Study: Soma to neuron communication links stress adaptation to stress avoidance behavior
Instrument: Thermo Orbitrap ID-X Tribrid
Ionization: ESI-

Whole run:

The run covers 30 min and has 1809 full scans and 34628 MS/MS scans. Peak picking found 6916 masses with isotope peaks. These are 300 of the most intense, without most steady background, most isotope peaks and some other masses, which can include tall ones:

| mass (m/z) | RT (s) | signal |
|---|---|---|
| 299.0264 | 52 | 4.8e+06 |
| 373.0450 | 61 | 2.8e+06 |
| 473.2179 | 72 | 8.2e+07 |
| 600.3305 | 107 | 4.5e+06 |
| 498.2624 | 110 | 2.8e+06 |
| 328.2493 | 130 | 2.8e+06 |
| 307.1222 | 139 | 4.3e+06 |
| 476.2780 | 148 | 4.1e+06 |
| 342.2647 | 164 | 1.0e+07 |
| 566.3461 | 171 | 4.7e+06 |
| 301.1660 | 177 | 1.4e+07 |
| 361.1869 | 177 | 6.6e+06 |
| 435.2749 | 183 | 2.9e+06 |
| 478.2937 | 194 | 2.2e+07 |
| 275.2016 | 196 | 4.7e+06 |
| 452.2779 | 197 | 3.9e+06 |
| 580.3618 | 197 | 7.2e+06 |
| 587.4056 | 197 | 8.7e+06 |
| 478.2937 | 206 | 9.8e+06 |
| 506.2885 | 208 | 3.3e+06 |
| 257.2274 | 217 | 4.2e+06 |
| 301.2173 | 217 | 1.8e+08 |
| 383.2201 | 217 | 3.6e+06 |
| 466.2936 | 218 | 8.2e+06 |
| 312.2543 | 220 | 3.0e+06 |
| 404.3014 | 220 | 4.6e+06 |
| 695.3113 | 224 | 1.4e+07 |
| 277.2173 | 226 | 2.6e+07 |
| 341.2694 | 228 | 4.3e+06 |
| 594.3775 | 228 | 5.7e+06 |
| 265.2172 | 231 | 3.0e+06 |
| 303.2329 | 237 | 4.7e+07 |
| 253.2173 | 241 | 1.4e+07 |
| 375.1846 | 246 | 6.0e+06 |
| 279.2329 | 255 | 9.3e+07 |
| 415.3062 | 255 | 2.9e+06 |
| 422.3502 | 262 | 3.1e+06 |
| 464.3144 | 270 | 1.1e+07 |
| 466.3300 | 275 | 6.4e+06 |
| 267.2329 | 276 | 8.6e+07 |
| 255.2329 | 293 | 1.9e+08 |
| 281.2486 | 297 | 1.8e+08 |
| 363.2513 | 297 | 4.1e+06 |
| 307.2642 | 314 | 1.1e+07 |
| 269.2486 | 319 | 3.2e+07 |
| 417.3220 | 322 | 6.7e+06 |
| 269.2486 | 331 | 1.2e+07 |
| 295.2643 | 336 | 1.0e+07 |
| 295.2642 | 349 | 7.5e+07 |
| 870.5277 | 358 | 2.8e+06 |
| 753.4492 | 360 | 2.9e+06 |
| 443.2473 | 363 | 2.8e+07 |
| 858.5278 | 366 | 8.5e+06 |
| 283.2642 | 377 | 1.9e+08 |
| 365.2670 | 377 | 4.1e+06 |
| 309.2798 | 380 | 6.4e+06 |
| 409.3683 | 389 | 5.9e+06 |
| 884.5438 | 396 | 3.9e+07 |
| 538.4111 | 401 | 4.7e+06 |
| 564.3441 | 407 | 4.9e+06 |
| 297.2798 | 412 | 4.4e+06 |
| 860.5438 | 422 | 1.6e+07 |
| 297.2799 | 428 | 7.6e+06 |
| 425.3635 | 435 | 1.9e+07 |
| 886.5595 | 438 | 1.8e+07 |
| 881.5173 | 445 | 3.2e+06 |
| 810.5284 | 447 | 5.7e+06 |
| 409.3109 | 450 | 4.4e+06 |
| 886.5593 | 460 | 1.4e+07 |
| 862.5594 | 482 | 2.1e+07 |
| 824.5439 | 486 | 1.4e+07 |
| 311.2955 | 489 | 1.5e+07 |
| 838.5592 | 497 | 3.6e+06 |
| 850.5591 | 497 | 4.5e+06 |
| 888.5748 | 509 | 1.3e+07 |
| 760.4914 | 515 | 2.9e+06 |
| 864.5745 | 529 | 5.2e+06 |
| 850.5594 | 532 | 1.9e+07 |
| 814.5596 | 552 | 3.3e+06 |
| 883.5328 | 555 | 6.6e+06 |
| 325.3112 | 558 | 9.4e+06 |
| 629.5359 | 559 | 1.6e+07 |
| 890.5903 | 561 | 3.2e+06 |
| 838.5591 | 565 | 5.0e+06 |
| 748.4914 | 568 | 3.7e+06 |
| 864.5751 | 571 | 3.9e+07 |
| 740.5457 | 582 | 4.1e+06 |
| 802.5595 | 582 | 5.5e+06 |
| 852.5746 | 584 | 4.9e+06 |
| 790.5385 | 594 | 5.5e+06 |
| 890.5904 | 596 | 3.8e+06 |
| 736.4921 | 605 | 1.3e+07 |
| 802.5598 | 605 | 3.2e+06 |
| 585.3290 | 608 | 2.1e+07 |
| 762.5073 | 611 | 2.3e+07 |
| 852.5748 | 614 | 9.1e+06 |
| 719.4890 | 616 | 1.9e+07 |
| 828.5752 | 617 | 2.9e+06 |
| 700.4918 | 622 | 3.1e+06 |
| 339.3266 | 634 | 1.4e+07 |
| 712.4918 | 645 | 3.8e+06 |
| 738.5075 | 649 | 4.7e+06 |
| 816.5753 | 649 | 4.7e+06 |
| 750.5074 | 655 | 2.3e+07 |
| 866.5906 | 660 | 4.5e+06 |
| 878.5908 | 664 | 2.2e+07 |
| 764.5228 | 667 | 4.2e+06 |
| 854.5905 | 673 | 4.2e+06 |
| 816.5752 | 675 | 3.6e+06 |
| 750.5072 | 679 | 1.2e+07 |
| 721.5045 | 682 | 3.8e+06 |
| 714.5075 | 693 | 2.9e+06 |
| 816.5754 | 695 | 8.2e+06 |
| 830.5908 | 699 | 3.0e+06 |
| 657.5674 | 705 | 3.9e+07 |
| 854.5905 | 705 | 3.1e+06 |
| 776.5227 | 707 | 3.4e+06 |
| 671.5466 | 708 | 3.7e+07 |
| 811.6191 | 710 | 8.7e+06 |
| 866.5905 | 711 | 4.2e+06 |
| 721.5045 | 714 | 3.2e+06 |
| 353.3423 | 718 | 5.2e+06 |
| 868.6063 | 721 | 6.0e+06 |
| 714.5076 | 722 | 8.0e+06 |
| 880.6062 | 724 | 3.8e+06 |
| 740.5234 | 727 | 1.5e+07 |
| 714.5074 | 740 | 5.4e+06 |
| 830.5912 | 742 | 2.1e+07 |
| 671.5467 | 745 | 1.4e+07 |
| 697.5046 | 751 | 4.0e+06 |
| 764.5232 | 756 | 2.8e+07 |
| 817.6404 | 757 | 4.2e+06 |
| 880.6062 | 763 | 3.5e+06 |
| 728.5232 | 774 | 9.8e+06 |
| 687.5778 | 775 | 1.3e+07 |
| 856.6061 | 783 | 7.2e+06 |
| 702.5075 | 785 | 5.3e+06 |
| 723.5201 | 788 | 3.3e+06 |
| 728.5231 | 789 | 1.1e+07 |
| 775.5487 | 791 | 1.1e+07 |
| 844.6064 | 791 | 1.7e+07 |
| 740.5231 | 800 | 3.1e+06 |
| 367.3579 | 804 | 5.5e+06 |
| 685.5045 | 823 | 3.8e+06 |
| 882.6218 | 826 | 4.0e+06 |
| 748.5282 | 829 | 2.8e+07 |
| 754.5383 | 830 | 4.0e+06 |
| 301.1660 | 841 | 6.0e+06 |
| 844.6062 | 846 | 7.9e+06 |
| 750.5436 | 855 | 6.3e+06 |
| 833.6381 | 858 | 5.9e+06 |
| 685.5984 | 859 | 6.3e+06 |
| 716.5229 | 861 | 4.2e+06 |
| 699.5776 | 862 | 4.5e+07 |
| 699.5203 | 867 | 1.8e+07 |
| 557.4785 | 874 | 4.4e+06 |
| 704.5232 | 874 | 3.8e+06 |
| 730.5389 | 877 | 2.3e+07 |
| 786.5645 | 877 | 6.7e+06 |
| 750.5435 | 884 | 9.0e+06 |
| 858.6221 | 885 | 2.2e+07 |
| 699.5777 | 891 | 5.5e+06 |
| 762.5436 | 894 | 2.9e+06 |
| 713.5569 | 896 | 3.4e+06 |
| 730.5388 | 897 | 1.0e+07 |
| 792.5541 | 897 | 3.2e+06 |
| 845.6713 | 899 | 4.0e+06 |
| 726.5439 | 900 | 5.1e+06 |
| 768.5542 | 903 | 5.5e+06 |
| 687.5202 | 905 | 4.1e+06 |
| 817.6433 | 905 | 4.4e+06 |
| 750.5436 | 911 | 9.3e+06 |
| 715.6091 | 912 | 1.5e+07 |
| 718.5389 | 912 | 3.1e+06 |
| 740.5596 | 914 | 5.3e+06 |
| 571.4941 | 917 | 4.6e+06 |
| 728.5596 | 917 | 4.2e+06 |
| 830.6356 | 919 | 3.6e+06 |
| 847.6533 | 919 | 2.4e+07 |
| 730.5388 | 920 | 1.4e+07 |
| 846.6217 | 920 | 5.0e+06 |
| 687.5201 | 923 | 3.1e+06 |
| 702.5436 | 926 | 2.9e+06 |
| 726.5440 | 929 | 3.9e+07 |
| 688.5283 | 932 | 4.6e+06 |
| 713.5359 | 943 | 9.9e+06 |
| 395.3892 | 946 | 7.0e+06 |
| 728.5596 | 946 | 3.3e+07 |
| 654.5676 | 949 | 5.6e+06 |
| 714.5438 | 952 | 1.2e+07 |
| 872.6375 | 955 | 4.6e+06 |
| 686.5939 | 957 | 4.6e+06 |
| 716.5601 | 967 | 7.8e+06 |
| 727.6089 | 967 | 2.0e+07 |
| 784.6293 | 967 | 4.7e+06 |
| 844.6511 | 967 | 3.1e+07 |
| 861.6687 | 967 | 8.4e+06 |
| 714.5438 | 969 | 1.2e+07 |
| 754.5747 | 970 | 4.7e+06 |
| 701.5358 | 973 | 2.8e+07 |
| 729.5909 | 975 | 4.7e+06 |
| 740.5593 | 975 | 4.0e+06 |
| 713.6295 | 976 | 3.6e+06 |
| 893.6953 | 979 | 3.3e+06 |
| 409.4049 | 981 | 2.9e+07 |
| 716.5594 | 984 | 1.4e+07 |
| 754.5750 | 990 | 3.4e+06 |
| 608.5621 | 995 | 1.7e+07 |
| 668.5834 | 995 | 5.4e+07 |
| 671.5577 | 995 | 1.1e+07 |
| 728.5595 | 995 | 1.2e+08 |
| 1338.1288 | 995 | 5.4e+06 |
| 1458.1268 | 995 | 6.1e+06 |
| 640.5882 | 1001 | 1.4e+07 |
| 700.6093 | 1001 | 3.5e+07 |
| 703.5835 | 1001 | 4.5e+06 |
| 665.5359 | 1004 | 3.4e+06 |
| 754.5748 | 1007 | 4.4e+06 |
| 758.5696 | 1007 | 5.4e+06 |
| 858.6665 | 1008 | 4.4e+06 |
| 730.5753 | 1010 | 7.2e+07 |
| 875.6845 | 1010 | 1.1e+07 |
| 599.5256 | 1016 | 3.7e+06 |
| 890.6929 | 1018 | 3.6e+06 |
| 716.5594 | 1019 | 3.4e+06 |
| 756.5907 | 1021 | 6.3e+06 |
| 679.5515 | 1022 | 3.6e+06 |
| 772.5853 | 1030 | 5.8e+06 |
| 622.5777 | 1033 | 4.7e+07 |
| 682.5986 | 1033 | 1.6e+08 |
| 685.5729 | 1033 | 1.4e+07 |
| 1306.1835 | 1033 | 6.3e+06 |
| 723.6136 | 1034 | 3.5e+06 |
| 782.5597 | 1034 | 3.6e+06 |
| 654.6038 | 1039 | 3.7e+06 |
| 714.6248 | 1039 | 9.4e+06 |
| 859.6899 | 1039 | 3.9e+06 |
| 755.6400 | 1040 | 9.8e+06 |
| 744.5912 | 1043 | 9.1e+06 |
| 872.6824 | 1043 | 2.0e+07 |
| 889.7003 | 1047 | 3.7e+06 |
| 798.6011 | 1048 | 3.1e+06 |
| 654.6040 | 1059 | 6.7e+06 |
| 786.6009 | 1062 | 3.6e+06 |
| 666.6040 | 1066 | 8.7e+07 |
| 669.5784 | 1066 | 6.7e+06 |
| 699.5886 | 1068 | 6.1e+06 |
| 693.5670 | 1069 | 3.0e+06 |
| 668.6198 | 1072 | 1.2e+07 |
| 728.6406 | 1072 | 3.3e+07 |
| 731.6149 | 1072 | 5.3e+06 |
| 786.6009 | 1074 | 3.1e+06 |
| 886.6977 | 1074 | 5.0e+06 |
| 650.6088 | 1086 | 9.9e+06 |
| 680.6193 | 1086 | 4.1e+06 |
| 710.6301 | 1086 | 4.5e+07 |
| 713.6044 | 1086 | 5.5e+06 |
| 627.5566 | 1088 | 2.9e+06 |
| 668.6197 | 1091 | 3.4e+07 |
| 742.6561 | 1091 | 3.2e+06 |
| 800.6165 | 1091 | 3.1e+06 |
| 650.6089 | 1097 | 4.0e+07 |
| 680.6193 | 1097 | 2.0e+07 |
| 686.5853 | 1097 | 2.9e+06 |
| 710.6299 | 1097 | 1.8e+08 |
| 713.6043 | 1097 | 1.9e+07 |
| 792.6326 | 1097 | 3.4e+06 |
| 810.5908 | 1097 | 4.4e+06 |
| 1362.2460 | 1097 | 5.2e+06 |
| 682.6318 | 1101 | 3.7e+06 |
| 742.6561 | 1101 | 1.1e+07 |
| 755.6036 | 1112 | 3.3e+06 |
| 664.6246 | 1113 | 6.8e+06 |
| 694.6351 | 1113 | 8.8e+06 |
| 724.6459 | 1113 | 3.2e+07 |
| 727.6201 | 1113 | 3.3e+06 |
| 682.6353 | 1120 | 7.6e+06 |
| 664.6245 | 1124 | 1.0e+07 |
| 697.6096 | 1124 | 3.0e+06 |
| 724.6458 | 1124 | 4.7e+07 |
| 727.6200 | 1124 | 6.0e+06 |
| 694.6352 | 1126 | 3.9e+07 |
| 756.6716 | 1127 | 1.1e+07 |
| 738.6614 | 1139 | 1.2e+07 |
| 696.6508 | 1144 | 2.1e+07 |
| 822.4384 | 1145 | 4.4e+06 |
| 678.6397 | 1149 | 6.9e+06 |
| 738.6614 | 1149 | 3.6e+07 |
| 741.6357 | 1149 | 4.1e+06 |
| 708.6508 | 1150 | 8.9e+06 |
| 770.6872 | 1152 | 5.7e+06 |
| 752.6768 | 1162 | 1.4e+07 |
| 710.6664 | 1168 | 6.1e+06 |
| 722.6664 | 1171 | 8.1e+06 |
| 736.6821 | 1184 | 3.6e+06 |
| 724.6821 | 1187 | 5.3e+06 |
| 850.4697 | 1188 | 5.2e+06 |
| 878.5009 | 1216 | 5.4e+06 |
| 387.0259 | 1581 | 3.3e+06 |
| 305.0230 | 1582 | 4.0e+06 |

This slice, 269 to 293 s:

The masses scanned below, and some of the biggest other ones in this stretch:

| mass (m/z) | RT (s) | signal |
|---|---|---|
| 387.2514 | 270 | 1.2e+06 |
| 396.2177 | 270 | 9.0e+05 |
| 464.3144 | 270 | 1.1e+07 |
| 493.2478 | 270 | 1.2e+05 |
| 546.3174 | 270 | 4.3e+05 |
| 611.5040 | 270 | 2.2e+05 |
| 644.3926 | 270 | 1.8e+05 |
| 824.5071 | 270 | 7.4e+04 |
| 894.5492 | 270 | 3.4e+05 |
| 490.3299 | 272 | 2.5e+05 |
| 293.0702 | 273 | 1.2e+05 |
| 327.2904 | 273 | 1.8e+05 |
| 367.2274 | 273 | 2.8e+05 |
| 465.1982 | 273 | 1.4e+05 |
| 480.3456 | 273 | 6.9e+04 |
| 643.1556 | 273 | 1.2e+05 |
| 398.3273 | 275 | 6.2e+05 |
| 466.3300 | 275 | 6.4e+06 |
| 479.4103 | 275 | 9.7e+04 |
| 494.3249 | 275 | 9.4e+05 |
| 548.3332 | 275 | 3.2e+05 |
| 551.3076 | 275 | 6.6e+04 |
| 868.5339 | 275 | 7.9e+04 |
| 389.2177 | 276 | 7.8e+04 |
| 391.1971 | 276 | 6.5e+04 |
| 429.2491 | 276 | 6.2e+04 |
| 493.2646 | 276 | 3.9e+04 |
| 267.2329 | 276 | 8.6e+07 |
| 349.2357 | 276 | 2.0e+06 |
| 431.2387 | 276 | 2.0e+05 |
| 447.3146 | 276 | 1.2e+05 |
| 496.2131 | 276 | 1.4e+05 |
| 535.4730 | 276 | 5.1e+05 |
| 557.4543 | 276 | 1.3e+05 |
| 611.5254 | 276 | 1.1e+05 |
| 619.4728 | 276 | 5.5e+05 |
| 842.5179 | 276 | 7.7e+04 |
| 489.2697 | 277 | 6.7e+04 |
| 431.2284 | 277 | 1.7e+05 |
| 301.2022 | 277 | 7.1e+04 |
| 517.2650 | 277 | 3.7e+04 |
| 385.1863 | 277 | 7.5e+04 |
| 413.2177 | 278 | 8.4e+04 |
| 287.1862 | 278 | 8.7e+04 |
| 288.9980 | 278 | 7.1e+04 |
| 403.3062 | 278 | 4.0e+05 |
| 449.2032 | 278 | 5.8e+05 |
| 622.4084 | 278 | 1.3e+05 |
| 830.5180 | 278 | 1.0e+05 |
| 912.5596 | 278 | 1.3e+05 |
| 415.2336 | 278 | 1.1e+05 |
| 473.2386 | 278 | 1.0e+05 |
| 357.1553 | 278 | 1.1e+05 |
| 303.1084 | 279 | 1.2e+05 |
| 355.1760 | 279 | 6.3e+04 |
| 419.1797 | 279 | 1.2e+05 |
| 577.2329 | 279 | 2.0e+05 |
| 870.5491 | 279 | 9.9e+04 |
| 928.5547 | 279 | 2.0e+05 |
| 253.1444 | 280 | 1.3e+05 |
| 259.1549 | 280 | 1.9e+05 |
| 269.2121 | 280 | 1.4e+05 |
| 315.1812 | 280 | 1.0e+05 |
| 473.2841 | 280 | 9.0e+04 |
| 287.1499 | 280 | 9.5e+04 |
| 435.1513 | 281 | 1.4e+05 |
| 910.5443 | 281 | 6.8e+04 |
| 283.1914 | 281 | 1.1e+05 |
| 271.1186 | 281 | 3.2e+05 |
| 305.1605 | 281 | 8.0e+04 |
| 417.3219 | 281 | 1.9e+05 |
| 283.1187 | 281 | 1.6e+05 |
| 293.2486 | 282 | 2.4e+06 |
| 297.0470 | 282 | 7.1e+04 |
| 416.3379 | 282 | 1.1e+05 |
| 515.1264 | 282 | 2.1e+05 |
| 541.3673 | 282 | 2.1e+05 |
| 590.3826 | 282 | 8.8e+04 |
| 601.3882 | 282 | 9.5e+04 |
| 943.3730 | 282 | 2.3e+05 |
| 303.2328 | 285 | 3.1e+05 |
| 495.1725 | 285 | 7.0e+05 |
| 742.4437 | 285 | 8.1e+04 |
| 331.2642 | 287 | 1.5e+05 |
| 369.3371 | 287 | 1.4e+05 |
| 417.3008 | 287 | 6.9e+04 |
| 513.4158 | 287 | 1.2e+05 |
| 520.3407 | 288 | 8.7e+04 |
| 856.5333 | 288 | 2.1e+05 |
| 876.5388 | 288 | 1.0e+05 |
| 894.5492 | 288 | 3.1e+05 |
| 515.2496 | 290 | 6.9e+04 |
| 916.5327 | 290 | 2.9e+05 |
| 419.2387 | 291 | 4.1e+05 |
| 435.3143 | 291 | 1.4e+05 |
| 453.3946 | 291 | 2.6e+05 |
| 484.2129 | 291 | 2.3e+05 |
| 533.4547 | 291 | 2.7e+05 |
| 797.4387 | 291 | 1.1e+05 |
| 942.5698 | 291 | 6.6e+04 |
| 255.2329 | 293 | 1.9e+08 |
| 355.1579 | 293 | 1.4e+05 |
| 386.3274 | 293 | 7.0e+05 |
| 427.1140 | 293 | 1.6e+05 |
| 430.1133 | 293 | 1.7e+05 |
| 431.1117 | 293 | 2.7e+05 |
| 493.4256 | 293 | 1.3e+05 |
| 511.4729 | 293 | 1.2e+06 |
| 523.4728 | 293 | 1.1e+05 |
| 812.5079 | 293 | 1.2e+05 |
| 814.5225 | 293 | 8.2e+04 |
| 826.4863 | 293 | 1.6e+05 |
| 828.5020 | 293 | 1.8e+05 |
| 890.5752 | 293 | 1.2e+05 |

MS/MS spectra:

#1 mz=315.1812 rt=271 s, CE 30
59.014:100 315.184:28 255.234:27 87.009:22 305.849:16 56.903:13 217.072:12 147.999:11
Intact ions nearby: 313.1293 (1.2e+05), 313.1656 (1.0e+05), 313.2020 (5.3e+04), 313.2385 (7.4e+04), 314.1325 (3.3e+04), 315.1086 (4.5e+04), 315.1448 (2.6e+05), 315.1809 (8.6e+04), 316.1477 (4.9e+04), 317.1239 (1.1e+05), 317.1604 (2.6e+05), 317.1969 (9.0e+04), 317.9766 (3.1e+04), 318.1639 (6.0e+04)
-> Tentative composition C16H27O6-. The spectrum may be mixed.
Fragment ions: 59.014 = C2H3O2-; 87.009 = C3H3O3-; 217.072 = C9H13O6- (loss of C7H14); 315.184 = C16H27O6- precursor

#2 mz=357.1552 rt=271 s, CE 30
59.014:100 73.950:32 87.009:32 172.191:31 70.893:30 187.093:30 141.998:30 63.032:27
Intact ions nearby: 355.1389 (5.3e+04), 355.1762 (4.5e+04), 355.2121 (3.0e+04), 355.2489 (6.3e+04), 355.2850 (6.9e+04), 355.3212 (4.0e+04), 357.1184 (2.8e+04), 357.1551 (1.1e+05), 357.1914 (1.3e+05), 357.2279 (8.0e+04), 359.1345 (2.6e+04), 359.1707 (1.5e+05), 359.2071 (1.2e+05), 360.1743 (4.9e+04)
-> Composition C17H25O8-; not identified further. A better scan would help confirm this. Much of the strong signal is not assigned to this ion. The spectrum may be mixed.

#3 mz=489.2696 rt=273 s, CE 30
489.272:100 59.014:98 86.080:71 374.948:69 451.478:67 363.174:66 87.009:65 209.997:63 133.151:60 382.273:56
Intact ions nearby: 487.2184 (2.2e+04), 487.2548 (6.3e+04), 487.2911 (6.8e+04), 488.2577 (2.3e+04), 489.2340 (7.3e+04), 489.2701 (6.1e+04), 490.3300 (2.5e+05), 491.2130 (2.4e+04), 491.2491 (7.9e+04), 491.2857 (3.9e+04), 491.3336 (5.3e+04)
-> Tentative composition C24H41O10-. A better scan would help confirm this. The spectrum may be mixed.

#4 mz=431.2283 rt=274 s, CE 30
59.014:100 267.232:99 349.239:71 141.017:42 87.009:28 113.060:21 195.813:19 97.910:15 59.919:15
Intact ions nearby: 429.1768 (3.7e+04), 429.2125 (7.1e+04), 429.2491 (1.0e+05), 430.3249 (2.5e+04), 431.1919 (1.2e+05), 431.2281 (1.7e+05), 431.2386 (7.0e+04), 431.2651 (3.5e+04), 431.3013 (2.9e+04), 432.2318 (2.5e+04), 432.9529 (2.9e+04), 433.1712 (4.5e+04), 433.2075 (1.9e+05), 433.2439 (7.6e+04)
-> Composition C21H35O9-; not identified further. A better scan would help confirm this. The spectrum may be mixed.
Fragment ions: 59.014 = C2H3O2-; 87.009 = C3H3O3-; 113.060 = C6H9O2-; 267.232 = C17H31O2-

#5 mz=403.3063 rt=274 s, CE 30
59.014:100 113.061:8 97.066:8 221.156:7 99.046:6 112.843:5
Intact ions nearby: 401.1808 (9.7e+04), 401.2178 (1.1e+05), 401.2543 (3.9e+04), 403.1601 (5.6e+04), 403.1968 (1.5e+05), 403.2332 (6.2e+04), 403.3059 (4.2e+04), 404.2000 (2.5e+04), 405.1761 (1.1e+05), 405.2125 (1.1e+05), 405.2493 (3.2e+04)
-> Tentative composition C22H43O6-. A better scan would help confirm this. The spectrum may be mixed.
Fragment ions: 59.014 = C2H3O2-; 97.066 = C6H9O-; 99.046 = C5H7O2-; 113.061 = C6H9O2-

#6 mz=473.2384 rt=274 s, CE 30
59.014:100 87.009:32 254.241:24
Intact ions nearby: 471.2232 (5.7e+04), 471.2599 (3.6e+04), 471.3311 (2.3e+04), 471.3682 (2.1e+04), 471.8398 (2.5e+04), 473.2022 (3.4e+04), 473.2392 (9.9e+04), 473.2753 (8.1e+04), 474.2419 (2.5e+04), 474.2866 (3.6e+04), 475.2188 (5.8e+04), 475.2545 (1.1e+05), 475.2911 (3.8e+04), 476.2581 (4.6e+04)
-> Tentative composition C23H37O10-. Another ion of the same compound would help confirm this. The spectrum may be mixed.
Fragment ions: 59.014 = C2H3O2-; 87.009 = C3H3O3-

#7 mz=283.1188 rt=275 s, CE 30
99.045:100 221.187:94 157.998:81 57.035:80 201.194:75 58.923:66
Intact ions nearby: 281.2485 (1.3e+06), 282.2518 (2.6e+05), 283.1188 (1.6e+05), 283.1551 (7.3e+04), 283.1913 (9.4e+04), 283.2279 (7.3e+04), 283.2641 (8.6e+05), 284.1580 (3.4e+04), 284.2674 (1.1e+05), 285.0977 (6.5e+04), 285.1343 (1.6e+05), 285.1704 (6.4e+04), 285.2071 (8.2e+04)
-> Tentative composition C14H19O6-. A better scan would help confirm this. The spectrum may be mixed.

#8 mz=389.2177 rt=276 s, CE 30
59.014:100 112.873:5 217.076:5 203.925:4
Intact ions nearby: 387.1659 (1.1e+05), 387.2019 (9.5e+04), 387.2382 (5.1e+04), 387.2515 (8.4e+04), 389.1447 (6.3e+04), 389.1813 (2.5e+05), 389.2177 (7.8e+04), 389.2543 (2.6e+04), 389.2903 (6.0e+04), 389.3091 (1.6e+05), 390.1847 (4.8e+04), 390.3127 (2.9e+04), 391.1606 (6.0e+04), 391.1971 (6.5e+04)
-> Tentative composition C19H33O8-. The spectrum may be mixed.
Fragment ions: 59.014 = C2H3O2-

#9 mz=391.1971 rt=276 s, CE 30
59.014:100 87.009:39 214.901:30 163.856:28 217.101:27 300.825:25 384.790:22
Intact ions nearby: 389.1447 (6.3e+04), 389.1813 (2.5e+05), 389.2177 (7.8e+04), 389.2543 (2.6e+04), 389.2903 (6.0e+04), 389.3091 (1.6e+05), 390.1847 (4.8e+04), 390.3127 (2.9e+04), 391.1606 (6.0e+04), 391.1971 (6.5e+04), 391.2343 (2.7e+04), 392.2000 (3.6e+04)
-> Formula: undetermined. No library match. The spectrum may be mixed.

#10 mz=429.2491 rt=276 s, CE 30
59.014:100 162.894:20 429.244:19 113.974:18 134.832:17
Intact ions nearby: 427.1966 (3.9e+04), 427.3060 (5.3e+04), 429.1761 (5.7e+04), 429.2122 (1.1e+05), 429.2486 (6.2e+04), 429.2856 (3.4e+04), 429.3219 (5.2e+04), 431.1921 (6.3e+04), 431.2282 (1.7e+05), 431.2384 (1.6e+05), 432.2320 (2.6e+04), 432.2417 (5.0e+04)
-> Tentative composition C22H37O8-. The spectrum may be mixed.
Fragment ions: 59.014 = C2H3O2-

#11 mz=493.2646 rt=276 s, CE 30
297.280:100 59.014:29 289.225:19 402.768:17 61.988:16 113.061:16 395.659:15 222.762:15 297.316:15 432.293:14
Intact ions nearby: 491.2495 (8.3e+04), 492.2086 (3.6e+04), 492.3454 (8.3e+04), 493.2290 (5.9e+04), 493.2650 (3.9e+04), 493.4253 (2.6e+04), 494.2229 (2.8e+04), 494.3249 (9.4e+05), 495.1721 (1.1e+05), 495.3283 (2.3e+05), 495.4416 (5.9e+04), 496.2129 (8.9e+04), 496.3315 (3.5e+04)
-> Tentative composition C23H41O11-. Another ion of the same compound would help confirm this. The spectrum may be mixed.
Fragment ions: 59.014 = C2H3O2-; 113.061 = C6H9O2-; 297.280 = C19H37O2-

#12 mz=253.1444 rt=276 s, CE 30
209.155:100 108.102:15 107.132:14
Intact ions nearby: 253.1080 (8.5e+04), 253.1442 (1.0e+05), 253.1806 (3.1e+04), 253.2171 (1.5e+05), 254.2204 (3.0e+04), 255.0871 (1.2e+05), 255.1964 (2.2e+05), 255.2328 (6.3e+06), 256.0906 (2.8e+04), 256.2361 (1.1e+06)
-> Likely formula C14H22O4 ([M-H]-, ion C14H21O4-). The spectrum may be mixed.
Fragment ions: 209.155 = C13H21O2- (loss of CO2)
Structure candidates for C14H22O4 [M-H]-, most likely first: 0.26 C=C1C(=O)OC(CCCCCCCC)C1C(=O)O; 0.04 4-methyl-2-octyl-5-oxo-2H-furan-3-carboxylic acid, CCCCCCCCC1OC(=O)C(C)=C1C(=O)O; 0.70 something else

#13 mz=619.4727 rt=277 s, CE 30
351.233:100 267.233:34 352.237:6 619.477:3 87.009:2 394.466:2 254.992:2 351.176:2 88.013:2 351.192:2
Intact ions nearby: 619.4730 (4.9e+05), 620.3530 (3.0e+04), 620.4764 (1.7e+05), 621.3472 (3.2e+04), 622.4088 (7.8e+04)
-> Candidate ion formulas, none certain: C41H63O4- 0.85. The first would be C41H64O4 as [M-H]-. Under C41H63O4-: assigned product ions: 351.233 C24H31O2-, 267.233 C17H31O2-. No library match.

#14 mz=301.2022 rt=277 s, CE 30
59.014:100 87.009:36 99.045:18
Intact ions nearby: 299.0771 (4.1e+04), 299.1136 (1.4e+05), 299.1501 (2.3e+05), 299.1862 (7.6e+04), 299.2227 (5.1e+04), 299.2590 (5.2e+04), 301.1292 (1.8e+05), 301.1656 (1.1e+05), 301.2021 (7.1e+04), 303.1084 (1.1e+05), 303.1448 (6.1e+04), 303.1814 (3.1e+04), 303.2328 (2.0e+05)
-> Tentative composition C16H29O5-. The spectrum may be mixed.
Fragment ions: 59.014 = C2H3O2-; 87.009 = C3H3O3-; 99.045 = C5H7O2-

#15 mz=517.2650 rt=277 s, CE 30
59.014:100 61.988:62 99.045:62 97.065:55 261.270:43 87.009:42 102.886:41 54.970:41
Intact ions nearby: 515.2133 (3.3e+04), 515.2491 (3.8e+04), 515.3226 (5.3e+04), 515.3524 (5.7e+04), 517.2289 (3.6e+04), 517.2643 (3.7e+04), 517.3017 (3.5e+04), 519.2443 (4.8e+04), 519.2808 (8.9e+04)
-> Tentative composition C25H41O11-. Another ion of the same compound would help confirm this. The spectrum may be mixed.
Fragment ions: 59.014 = C2H3O2-; 87.009 = C3H3O3-; 97.065 = C6H9O-; 99.045 = C5H7O2-

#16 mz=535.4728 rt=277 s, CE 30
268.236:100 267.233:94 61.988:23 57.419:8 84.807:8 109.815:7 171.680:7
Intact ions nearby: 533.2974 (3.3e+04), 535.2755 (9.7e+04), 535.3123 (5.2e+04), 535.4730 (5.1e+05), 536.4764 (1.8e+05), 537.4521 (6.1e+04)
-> Tentative composition C34H63O4-. Much of the strong signal is not assigned to this ion.

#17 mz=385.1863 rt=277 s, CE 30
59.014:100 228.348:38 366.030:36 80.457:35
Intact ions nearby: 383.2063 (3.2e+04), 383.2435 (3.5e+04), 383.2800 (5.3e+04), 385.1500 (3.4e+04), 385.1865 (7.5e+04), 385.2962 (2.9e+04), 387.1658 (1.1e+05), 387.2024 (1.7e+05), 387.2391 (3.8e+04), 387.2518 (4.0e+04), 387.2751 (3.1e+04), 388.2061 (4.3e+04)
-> Tentative composition C19H29O8-. A better scan would help confirm this. Much of the strong signal is not assigned to this ion.

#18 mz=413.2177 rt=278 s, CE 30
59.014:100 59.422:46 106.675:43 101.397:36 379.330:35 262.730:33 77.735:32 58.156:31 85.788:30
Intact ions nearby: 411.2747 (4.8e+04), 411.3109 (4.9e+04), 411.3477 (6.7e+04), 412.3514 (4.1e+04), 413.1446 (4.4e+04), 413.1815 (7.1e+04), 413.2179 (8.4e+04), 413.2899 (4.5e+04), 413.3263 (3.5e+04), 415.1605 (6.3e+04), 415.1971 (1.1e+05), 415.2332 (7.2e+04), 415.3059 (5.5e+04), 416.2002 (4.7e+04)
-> Tentative composition C21H33O8-. Much of the strong signal is not assigned to this ion. The spectrum may be mixed.

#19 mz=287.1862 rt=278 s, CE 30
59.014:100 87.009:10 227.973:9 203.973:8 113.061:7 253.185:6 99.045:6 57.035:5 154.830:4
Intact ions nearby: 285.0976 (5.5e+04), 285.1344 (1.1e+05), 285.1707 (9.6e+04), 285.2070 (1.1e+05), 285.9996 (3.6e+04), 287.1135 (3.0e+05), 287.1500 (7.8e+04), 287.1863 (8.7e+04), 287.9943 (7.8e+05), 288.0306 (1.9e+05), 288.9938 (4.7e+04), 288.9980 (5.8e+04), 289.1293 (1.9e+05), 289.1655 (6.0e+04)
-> Composition C15H27O5-; not identified further. A better scan would help confirm this. The spectrum may be mixed.
Fragment ions: 57.035 = C3H5O-; 59.014 = C2H3O2-; 87.009 = C3H3O3-; 99.045 = C5H7O2-; 113.061 = C6H9O2-

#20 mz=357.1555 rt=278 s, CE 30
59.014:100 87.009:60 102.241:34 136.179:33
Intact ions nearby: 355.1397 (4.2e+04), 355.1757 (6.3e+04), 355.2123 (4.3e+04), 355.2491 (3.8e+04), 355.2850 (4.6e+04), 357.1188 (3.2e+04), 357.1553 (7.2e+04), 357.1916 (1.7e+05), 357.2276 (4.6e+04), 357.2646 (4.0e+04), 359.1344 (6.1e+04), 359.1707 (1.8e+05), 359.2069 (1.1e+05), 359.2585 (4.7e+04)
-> Tentative composition C17H25O8-. The spectrum may be mixed.
Fragment ions: 59.014 = C2H3O2-; 87.009 = C3H3O3-

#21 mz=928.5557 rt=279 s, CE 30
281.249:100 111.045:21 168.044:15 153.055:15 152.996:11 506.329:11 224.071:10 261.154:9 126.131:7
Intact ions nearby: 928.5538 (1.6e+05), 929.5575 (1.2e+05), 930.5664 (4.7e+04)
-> Formula: undetermined. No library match.

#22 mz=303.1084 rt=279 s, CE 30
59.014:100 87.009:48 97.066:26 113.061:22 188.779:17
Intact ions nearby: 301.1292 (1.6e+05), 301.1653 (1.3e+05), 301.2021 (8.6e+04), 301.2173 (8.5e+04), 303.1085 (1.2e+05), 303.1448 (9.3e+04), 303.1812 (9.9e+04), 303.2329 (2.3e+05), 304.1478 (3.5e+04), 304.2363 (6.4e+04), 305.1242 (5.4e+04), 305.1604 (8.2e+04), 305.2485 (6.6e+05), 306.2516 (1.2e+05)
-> Composition C13H19O8-; not identified further.
Fragment ions: 59.014 = C2H3O2-; 87.009 = C3H3O3-; 97.066 = C6H9O-; 113.061 = C6H9O2-

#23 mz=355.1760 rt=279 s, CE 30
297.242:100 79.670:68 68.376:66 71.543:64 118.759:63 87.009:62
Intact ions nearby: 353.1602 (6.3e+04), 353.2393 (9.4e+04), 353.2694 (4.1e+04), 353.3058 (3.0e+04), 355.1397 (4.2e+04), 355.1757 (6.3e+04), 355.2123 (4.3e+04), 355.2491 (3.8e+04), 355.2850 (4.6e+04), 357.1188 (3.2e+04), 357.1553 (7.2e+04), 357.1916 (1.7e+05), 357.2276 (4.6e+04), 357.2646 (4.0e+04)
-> Tentative composition C18H27O7-. A better scan would help confirm this. Much of the strong signal is not assigned to this ion. The spectrum may be mixed.

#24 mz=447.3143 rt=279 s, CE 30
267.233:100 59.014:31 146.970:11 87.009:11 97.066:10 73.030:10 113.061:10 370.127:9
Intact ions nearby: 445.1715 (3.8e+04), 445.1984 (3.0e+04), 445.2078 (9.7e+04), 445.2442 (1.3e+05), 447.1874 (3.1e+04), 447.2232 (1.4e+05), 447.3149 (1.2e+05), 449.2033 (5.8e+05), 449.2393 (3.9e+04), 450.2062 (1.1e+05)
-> Candidate ion formulas, none certain: C24H47O5S- 0.46; C26H44N2O2P- 0.21. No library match. The spectrum may be mixed.

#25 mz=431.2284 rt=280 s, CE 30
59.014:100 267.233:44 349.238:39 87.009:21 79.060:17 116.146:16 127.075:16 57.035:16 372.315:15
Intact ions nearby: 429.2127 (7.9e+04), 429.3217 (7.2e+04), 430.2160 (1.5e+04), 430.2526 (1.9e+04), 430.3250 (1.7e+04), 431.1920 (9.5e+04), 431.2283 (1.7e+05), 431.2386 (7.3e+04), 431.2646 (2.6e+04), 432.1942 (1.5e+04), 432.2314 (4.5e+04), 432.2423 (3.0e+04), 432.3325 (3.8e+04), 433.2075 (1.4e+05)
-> Tentative composition C21H35O9-. A better scan would help confirm this. The spectrum may be mixed.
Fragment ions: 57.035 = C3H5O-; 59.014 = C2H3O2-; 87.009 = C3H3O3-; 267.233 = C17H31O2-

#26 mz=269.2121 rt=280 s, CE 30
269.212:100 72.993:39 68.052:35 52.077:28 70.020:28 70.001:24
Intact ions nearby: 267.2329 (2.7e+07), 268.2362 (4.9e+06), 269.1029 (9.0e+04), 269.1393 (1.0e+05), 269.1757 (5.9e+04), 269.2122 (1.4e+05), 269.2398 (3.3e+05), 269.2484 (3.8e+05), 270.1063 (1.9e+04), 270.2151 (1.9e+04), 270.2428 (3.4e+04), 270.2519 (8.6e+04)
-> Tentative composition C16H29O3-. The spectrum may be mixed.

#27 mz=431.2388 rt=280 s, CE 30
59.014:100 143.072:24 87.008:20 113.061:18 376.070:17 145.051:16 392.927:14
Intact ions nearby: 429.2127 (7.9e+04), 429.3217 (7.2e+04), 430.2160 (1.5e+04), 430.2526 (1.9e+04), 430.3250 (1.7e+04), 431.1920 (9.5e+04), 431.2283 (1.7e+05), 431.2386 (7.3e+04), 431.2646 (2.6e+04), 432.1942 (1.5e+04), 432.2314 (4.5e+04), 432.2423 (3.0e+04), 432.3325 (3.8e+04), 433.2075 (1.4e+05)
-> Candidate ion formulas, none certain: C20H35N2O8- 0.09. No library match. The spectrum may be mixed.

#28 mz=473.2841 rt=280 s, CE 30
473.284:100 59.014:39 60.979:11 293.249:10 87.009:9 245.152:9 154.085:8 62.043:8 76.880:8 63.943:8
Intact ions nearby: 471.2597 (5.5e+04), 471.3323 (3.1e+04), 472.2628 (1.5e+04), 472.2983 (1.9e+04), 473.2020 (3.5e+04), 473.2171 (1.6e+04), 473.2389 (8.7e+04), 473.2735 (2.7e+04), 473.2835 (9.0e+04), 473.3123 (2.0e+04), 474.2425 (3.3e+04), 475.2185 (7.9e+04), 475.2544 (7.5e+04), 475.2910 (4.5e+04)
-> Formula: undetermined. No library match. The spectrum may be mixed.

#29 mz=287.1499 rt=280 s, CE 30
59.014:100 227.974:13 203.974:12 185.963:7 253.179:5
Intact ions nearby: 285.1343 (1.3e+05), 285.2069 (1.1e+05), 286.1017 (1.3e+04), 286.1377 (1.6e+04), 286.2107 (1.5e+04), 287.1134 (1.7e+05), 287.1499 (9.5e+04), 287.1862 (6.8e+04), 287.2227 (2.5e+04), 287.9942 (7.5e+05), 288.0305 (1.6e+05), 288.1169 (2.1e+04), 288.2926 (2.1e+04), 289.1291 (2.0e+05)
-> Tentative composition C14H23O6-. The spectrum may be mixed.
Fragment ions: 59.014 = C2H3O2-

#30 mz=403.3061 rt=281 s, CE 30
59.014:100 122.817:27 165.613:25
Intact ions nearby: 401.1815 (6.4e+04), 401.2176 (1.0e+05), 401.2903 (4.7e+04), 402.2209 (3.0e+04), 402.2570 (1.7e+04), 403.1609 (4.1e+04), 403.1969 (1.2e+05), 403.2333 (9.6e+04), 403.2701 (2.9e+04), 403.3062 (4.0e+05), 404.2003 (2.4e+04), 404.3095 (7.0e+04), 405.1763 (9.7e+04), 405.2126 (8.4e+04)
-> Composition C22H43O6-; not identified further. A better scan would help confirm this.
Fragment ions: 59.014 = C2H3O2-

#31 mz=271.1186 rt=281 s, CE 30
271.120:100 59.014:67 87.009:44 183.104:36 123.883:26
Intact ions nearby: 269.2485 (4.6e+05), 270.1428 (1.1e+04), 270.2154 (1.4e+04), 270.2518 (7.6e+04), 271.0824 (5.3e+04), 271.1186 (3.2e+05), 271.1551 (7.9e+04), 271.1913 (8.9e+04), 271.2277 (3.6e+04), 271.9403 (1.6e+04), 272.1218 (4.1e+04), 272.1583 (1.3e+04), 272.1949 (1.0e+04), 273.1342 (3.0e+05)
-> Tentative composition C13H19O6-.
Fragment ions: 59.014 = C2H3O2-; 87.009 = C3H3O3-; 271.120 = C13H19O6- precursor

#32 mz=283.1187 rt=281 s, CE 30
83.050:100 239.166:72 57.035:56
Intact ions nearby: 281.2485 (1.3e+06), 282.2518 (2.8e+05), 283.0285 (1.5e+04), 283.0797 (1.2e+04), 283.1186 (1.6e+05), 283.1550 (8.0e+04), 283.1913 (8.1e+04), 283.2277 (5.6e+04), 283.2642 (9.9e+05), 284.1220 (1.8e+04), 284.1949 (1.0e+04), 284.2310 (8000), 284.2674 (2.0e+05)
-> Tentative composition C14H19O6-. The spectrum may be mixed.
Fragment ions: 57.035 = C3H5O-; 83.050 = C5H7O-

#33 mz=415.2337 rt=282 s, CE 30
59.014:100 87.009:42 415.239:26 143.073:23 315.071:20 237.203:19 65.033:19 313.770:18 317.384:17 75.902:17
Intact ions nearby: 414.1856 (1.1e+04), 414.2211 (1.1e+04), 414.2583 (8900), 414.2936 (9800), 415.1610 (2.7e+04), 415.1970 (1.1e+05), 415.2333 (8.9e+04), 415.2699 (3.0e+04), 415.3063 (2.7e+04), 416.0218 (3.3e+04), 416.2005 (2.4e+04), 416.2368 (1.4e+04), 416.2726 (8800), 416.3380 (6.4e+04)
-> Composition C21H35O8-; not identified further. A better scan would help confirm this. The spectrum may be mixed.

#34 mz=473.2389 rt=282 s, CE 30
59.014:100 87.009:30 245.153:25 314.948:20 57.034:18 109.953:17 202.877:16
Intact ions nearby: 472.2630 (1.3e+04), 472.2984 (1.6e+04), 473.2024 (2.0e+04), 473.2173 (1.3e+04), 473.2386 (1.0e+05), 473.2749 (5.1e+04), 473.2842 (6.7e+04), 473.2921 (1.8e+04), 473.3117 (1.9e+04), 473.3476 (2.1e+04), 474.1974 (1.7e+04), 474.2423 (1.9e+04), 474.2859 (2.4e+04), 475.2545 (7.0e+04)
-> Composition C23H37O10-; not identified further. A better scan would help confirm this. The spectrum may be mixed.
Fragment ions: 57.034 = C3H5O-; 59.014 = C2H3O2-; 87.009 = C3H3O3-

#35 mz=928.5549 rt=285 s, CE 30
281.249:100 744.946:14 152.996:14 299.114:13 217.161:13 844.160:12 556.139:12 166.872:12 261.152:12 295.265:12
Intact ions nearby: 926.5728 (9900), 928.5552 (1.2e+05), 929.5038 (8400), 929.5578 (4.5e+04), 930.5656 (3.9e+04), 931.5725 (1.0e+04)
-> Tentative composition C46H84NNaO14P-. Another ion of the same compound would help confirm this.
Fragment ions: 261.152 = C19H19N-•; 281.249 = C18H33O2-; 295.265 = C19H35O2-; 299.114 = C14H19O7-

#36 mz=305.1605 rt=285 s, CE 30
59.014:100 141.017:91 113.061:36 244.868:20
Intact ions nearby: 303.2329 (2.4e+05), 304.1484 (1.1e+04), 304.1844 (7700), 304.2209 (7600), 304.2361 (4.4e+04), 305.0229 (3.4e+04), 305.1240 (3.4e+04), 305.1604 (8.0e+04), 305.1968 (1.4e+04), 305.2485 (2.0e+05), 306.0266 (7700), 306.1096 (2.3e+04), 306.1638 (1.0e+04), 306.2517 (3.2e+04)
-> Composition C14H25O7-; not identified further. A better scan would help confirm this. The spectrum may be mixed.
Fragment ions: 59.014 = C2H3O2-; 113.061 = C6H9O2-

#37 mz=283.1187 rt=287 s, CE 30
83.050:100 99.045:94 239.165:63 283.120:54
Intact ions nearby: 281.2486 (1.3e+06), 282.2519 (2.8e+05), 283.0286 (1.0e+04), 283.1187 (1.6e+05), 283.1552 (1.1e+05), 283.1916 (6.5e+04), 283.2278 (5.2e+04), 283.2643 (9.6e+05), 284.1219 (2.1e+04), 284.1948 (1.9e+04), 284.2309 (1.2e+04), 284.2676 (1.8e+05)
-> Composition C14H19O6-; not identified further. A better scan would help confirm this. The spectrum may be mixed.
Fragment ions: 83.050 = C5H7O-; 99.045 = C5H7O2-; 283.120 = C14H19O6- precursor

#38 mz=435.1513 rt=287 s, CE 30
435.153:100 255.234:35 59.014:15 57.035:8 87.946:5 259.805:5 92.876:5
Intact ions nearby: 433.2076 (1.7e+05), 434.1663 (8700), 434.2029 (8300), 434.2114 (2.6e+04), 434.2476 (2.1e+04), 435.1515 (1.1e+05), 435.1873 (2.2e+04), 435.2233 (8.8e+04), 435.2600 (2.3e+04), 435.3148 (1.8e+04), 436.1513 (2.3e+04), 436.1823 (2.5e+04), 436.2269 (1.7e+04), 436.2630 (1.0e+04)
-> Formula: undetermined. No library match. The spectrum may be mixed.

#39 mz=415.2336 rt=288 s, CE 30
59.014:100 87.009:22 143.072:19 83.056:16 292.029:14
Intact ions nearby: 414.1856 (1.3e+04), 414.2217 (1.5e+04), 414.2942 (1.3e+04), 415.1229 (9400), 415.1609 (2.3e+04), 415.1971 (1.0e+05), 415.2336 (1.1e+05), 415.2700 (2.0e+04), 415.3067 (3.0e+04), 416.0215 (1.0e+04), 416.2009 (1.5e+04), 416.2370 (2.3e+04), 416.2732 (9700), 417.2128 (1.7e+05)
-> Composition C21H35O8-; not identified further.
Fragment ions: 59.014 = C2H3O2-; 87.009 = C3H3O3-; 143.072 = C7H11O3-

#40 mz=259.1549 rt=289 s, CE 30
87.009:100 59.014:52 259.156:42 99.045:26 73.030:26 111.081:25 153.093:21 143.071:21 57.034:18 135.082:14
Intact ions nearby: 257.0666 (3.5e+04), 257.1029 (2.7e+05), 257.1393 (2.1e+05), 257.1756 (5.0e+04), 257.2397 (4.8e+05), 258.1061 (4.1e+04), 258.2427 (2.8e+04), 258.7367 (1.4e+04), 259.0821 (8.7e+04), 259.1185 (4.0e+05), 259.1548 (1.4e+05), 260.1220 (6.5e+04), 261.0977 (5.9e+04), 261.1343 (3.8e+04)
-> Composition C13H23O5-; not identified further.
Fragment ions: 57.034 = C3H5O-; 59.014 = C2H3O2-; 73.030 = C3H5O2-; 87.009 = C3H3O3-; 99.045 = C5H7O2-; 111.081 = C7H11O-; 135.082 = C9H11O-; 143.071 = C7H11O3-; 153.093 = C9H13O2-; 259.156 = C13H23O5- precursor

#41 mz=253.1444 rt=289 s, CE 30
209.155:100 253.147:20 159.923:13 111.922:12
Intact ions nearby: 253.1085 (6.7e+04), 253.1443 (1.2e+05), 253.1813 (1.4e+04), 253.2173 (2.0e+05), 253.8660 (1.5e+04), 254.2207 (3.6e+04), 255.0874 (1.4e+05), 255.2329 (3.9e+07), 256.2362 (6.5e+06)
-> Likely formula C14H22O4 ([M-H]-, ion C14H21O4-). The spectrum may be mixed.
Fragment ions: 209.155 = C13H21O2- (loss of CO2); 253.147 = C14H21O4- precursor
Structure candidates for C14H22O4 [M-H]-, most likely first: 0.26 C=C1C(=O)OC(CCCCCCCC)C1C(=O)O; 0.04 4-methyl-2-octyl-5-oxo-2H-furan-3-carboxylic acid, CCCCCCCCC1OC(=O)C(C)=C1C(=O)O; 0.70 something else

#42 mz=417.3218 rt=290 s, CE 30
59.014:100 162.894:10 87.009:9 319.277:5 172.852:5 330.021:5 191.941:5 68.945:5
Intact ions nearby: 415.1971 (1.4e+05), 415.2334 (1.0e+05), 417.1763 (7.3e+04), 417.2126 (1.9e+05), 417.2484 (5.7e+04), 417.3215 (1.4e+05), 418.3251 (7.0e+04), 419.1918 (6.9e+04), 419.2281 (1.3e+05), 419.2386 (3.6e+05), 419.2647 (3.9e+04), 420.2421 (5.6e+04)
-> Tentative composition C23H45O6-. The spectrum may be mixed.
Fragment ions: 59.014 = C2H3O2-; 87.009 = C3H3O3-

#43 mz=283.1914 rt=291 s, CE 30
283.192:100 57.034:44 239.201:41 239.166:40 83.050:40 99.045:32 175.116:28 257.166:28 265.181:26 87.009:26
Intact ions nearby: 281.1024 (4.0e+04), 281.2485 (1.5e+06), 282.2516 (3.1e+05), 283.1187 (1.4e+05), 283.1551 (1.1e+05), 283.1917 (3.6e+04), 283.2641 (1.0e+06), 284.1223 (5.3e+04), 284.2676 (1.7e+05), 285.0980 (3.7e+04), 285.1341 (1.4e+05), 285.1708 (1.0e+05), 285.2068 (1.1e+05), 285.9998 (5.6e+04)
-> Composition C16H27O4-; not identified further.
Fragment ions: 57.034 = C3H5O-; 83.050 = C5H7O-; 87.009 = C3H3O3-; 99.045 = C5H7O2-; 239.201 = C15H27O2- (loss of CO2); 265.181 = C16H25O3- (loss of H2O); 283.192 = C16H27O4- precursor

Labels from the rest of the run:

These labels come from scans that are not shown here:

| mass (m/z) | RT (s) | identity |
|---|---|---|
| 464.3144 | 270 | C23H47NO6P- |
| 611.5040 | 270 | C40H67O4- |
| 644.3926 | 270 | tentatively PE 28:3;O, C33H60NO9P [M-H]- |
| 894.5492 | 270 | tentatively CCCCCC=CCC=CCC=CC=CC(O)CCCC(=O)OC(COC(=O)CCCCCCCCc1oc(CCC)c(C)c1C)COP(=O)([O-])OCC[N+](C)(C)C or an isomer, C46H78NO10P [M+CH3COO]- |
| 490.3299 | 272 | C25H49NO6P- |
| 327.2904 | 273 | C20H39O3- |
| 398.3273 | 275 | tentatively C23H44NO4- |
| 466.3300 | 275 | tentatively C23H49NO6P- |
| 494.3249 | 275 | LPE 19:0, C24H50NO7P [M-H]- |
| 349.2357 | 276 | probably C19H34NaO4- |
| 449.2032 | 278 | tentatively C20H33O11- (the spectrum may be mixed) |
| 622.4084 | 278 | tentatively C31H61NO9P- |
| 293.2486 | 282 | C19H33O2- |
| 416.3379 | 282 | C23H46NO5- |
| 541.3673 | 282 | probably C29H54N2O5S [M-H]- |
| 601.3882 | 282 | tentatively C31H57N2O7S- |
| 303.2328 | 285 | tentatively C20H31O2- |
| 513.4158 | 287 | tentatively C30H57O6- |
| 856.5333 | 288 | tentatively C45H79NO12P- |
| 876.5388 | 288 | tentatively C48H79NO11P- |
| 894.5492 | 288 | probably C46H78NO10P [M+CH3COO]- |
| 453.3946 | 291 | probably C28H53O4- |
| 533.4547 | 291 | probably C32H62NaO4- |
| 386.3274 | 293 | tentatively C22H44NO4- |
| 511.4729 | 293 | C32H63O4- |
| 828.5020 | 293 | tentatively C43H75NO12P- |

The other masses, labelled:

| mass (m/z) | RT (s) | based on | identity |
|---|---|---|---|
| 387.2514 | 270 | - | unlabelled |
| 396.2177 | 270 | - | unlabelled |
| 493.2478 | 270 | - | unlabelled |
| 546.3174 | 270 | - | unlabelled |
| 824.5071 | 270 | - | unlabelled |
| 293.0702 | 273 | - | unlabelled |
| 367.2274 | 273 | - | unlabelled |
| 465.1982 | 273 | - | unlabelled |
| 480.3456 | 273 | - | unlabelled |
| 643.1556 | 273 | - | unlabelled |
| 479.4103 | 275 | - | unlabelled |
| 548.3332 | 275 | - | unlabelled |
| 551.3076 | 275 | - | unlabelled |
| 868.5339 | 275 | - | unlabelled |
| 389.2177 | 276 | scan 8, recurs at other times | tentatively C19H33O8- (the spectrum may be mixed) (perhaps background, or a peak's tail) |
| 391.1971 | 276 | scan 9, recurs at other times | unlabelled (perhaps background, or a peak's tail) |
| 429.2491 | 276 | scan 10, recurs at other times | tentatively C22H37O8- (the spectrum may be mixed) (perhaps background, or a peak's tail) |
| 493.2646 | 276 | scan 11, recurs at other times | tentatively C23H41O11- (the spectrum may be mixed) (perhaps background, or a peak's tail) |
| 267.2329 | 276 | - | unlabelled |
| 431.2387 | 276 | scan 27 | unlabelled |
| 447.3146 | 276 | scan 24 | unlabelled |
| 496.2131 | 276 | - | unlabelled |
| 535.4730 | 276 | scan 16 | tentatively C34H63O4- (the spectrum may be mixed) |
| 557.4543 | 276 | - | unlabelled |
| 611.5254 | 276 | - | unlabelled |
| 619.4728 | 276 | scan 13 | unlabelled |
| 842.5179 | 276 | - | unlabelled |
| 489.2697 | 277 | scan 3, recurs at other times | tentatively C24H41O10- (the spectrum may be mixed) (perhaps background, or a peak's tail) |
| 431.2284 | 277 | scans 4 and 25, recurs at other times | probably C21H35O9- (the spectrum may be mixed) (perhaps background, or a peak's tail) |
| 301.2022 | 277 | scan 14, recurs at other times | tentatively C16H29O5- (the spectrum may be mixed) (perhaps background, or a peak's tail) |
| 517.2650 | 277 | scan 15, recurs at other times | tentatively C25H41O11- (the spectrum may be mixed) (perhaps background, or a peak's tail) |
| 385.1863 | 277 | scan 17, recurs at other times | tentatively C19H29O8- (the spectrum may be mixed) (perhaps background, or a peak's tail) |
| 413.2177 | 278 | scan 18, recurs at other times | tentatively C21H33O8- (the spectrum may be mixed) (perhaps background, or a peak's tail) |
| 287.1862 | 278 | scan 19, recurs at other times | probably C15H27O5- (the spectrum may be mixed) (perhaps background, or a peak's tail) |
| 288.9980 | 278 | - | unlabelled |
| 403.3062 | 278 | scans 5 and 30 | tentatively C22H43O6- (the spectrum may be mixed) |
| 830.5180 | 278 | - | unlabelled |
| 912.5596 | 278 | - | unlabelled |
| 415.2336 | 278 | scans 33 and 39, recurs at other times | probably C21H35O8- (the spectrum may be mixed) (perhaps background, or a peak's tail) |
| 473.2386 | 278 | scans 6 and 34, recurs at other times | tentatively C23H37O10- (the spectrum may be mixed) (perhaps background, or a peak's tail) |
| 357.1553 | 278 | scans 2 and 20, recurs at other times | probably C17H25O8- (the spectrum may be mixed) (perhaps background, or a peak's tail) |
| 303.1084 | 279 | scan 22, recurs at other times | C13H19O8- (perhaps background, or a peak's tail) |
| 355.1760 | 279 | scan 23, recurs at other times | tentatively C18H27O7- (the spectrum may be mixed) (perhaps background, or a peak's tail) |
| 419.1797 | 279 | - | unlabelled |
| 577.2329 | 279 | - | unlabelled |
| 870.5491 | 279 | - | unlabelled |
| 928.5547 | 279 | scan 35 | tentatively C46H84NNaO14P- |
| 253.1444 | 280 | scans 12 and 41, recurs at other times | probably C14H22O4 [M-H]- (the spectrum may be mixed) (perhaps background, or a peak's tail) |
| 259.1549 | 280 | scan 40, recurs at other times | C13H23O5- (perhaps background, or a peak's tail) |
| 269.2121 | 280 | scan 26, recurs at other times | tentatively C16H29O3- (the spectrum may be mixed) (perhaps background, or a peak's tail) |
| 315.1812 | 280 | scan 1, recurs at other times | tentatively C16H27O6- (the spectrum may be mixed) (perhaps background, or a peak's tail) |
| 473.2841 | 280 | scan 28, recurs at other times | unlabelled (perhaps background, or a peak's tail) |
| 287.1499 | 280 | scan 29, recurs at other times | tentatively C14H23O6- (the spectrum may be mixed) (perhaps background, or a peak's tail) |
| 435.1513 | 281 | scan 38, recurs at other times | unlabelled (perhaps background, or a peak's tail) |
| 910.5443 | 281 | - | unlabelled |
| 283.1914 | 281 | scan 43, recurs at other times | C16H27O4- (perhaps background, or a peak's tail) |
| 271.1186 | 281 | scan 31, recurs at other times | tentatively C13H19O6- (perhaps background, or a peak's tail) |
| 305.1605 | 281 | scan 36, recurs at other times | probably C14H25O7- (the spectrum may be mixed) (perhaps background, or a peak's tail) |
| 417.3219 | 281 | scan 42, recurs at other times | tentatively C23H45O6- (the spectrum may be mixed) (perhaps background, or a peak's tail) |
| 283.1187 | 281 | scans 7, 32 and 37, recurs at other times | tentatively C14H19O6- (the spectrum may be mixed) (perhaps background, or a peak's tail) |
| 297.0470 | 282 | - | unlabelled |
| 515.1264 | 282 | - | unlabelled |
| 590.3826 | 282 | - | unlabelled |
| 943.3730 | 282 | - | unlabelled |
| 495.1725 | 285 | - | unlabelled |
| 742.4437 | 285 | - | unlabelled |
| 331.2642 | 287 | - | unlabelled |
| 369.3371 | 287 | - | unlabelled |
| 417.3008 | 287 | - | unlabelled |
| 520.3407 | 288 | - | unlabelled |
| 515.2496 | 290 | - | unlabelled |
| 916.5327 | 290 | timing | probably [M-H+CH3COONa]- of the molecule that gives 894.5492 (C46H78NO10P) |
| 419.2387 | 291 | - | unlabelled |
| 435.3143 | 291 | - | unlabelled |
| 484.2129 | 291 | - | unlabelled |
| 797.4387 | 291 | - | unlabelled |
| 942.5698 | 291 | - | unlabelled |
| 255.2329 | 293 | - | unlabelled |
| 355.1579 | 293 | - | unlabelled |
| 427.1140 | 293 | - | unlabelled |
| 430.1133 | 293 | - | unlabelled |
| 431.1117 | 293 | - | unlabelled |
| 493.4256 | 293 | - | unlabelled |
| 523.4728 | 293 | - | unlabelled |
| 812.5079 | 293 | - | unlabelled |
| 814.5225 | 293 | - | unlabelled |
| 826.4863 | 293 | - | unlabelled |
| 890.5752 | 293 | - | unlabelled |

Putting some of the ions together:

- At 288 s, 2 masses probably come from one molecule, C46H78NO10P: 894.5492 [M+CH3COO]- and 916.5327 [M-H+CH3COONa]-.